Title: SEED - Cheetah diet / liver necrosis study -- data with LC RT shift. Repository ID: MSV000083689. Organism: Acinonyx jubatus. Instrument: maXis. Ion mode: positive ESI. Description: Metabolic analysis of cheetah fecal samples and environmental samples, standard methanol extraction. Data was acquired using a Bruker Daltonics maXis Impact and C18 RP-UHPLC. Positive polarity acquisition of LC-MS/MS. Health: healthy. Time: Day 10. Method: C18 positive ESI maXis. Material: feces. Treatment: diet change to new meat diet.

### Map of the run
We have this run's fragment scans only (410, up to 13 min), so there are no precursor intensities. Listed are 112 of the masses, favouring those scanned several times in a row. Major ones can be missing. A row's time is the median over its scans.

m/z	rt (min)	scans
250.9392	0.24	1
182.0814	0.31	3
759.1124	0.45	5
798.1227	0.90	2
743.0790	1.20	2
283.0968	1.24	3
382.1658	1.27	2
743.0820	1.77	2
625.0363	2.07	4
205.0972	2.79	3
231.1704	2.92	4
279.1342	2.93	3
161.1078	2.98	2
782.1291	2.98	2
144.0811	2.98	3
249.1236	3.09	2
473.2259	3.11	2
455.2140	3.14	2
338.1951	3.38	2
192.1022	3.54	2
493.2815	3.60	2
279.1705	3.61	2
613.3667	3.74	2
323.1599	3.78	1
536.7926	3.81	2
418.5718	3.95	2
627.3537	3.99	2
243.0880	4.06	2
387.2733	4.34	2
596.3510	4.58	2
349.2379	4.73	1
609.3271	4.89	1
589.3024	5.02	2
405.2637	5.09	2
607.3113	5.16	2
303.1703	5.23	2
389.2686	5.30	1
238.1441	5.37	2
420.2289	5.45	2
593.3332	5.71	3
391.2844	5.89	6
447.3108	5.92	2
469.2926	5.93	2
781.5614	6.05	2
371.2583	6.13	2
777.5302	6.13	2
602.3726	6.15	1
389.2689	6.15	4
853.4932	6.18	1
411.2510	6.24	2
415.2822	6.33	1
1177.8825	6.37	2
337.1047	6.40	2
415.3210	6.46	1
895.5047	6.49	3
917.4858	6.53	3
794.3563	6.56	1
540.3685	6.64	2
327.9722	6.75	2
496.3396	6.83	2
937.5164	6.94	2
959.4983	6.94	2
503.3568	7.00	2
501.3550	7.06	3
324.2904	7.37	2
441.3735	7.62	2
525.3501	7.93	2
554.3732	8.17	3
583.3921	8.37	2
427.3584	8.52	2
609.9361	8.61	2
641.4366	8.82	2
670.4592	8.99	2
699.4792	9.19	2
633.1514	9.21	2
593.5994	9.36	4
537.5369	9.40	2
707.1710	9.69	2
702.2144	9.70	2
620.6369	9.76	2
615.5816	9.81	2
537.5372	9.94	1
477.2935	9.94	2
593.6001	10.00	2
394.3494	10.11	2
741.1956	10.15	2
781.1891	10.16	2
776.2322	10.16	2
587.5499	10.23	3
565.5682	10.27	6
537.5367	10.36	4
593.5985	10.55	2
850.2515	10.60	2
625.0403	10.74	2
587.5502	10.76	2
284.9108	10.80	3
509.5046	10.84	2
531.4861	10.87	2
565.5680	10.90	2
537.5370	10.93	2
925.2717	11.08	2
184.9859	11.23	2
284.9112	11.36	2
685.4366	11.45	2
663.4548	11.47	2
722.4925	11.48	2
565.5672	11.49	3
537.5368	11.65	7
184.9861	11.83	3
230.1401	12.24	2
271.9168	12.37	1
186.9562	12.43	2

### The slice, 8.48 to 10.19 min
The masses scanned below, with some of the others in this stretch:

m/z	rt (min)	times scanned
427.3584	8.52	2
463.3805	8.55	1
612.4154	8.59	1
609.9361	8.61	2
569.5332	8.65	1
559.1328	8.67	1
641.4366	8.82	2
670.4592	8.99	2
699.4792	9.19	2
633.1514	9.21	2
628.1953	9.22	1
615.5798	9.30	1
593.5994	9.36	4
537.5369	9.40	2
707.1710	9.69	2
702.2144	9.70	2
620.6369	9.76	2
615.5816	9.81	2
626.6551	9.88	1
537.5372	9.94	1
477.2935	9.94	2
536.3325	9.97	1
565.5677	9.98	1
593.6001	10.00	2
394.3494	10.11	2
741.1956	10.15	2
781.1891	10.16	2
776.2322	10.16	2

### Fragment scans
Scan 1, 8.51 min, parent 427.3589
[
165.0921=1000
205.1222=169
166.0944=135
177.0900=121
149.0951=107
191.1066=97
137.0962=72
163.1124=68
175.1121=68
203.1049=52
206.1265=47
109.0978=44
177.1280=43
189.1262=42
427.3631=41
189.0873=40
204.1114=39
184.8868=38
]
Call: Best ion formula, uncertain: C29H47O2+. This scan alone may not settle the call.
Annotated peaks:
  205.1222 C13H17O2+
  191.1066 C12H15O2+
  177.1280 C12H17O+
  175.1121 C12H15O+
  165.0921 C10H13O2+
  163.1124 C11H15O+
  137.0962 C9H13O+

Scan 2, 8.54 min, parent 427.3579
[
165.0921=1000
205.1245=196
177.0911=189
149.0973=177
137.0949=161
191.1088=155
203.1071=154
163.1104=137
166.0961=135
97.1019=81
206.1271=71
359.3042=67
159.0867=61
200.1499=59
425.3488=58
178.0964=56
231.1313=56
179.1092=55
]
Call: Best ion formula, uncertain: C29H47O2+. This ion alone may not settle the call.
Annotated peaks:
  203.1071 C13H15O2+
  177.0911 C11H13O2+
  165.0921 C10H13O2+
  149.0973 C10H13O+
  97.1019 C7H13+

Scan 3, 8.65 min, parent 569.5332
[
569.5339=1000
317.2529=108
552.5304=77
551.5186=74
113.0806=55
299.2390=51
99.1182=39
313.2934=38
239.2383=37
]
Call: Reads as inorganic or metal-containing ion. This scan alone may not settle the call.

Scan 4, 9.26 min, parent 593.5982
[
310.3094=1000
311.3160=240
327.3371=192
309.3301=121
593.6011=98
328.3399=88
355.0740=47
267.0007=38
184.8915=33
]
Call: Best ion formula, uncertain: C38H77N2O2+. This spectrum alone may not be enough to confirm it.

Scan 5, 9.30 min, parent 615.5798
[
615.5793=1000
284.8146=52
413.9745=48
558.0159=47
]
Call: The ion is C38H76N2NaO2+. This ion alone may not settle the call.

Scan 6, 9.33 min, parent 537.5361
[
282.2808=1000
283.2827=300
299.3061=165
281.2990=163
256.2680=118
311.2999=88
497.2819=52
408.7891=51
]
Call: [M+H]+ of C34H68N2O2; a weak lead is N-[2-(hexadecanoylamino)ethyl]hexadecanamide, CCCCCCCCCCCCCCCC(=O)NCCNC(=O)CCCCCCCCCCCCCCC or something close to it. This scan alone may not settle the call.
Annotated peaks:
  299.3061 C18H39N2O+
  282.2808 C18H36NO+

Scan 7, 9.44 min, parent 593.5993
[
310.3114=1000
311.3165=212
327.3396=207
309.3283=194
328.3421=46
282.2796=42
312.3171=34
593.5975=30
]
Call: Best ion formula, uncertain: C38H77N2O2+. This spectrum alone may not be enough to confirm it.
Annotated peaks:
  593.5975 precursor
  310.3114 C20H40NO+
  309.3283 C20H41N2+
  282.2796 C18H36NO+
Chance of each structure for C38H76N2O2 [M+H]+:
  CCCCCCCCCCCCCCCCCC(=O)NCCNC(=O)CCCCCCCCCCCCCCCCC: 45%
  N-(2-aminoethyl)-N-octadecanoyloctadecanamide, CCCCCCCCCCCCCCCCCC(=O)N(CCN)C(=O)CCCCCCCCCCCCCCCCC: 3%
  not listed: 52%

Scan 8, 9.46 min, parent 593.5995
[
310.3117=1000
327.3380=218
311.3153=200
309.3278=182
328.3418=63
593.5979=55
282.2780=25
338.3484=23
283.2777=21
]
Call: Likely CCCCCCCCCCCCCCCCCC(=O)NCCNC(=O)CCCCCCCCCCCCCCCCC or a close isomer (C38H76N2O2, [M+H]+). Likely class: Fatty Acyls.
Annotated peaks:
  593.5979 precursor
  327.3380 C20H43N2O+
  310.3117 C20H40NO+
  309.3278 C20H41N2+

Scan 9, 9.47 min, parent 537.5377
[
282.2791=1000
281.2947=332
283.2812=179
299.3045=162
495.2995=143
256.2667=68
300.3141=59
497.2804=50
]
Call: [M+H]+ of C34H68N2O2; a weak lead is N-[2-(hexadecanoylamino)ethyl]hexadecanamide, CCCCCCCCCCCCCCCC(=O)NCCNC(=O)CCCCCCCCCCCCCCC or something close to it.
Annotated peaks:
  282.2791 C18H36NO+
  281.2947 C18H37N2+

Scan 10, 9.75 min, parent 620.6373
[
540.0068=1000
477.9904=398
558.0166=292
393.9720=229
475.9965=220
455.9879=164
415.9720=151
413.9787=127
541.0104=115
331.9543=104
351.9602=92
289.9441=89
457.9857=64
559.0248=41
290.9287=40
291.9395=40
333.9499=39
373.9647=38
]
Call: Reads as inorganic or metal-containing ion. This scan alone may not settle the call.

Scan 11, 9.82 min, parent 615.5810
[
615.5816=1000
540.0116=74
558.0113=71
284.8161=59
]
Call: The ion is C38H76N2NaO2+. This ion alone may not settle the call.

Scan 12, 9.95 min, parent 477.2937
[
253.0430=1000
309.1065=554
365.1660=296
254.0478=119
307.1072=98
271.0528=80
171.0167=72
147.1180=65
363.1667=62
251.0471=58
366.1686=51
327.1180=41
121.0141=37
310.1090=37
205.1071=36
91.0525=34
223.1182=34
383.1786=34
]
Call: Candidate ion formulas, none certain: C24H42N2NaO6+ 0.09. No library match.

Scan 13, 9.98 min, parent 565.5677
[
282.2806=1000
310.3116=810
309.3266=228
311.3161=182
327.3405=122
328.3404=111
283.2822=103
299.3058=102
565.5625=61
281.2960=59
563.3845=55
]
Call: Likely N-[2-(hexadecanoylamino)ethyl]octadecanamide, CCCCCCCCCCCCCCCCCC(=O)NCCNC(=O)CCCCCCCCCCCCCCC or a close isomer (C36H72N2O2, [M+H]+). Likely class: Fatty Acyls.
Annotated peaks:
  565.5625 precursor
  310.3116 C20H40NO+
  309.3266 C20H41N2+
  299.3058 C18H39N2O+
  282.2806 C18H36NO+
  281.2960 C18H37N2+

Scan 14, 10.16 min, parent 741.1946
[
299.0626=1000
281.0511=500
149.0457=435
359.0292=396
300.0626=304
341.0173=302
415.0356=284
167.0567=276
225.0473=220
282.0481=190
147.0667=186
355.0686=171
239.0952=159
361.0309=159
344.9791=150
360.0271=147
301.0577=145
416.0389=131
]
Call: Small ions: 167.0567 C6H7N4O2+, 147.0667 C7H7N4+. No confident formula. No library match.

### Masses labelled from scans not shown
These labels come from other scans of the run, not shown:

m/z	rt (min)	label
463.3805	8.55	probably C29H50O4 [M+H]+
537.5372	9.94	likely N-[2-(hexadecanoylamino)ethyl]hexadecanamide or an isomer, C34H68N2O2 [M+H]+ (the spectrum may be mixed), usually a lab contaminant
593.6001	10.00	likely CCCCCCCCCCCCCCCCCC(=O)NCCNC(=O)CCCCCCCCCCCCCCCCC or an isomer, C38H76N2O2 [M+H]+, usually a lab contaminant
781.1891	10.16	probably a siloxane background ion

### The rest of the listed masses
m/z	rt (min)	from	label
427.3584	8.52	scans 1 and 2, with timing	probably [M+H-2H2O]+ of the molecule that gives 463.3805 (C29H50O4)
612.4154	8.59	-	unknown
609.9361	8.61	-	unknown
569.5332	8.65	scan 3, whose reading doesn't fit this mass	unknown
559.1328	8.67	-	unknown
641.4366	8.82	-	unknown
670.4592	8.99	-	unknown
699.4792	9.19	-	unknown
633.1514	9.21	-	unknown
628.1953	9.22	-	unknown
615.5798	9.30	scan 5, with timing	probably [M+Na]+ of the molecule that gives 593.5994 (C38H76N2O2), usually a lab contaminant
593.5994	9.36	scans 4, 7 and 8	likely CCCCCCCCCCCCCCCCCC(=O)NCCNC(=O)CCCCCCCCCCCCCCCCC or an isomer, C38H76N2O2 [M+H]+, usually a lab contaminant
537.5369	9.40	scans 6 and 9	tentatively N-[2-(hexadecanoylamino)ethyl]hexadecanamide or an isomer, C34H68N2O2 [M+H]+, usually a lab contaminant
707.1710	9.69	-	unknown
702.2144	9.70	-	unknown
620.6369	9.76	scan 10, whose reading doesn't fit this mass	unknown
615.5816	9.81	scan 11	probably C38H76N2NaO2+
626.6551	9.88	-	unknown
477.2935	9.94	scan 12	unknown
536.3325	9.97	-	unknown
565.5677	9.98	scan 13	likely N-[2-(hexadecanoylamino)ethyl]octadecanamide or an isomer, C36H72N2O2 [M+H]+, usually a lab contaminant
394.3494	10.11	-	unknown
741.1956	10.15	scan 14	unknown
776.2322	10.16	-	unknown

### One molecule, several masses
- At 8.55 min, 2 masses probably come from one molecule, C29H50O4: 463.3805 [M+H]+ and 427.3584 [M+H-2H2O]+.
- At 9.36 min, 2 masses probably come from one molecule, likely CCCCCCCCCCCCCCCCCC(=O)NCCNC(=O)CCCCCCCCCCCCCCCCC or an isomer (C38H76N2O2), usually a lab contaminant: 593.5994 [M+H]+ and 615.5798 [M+Na]+.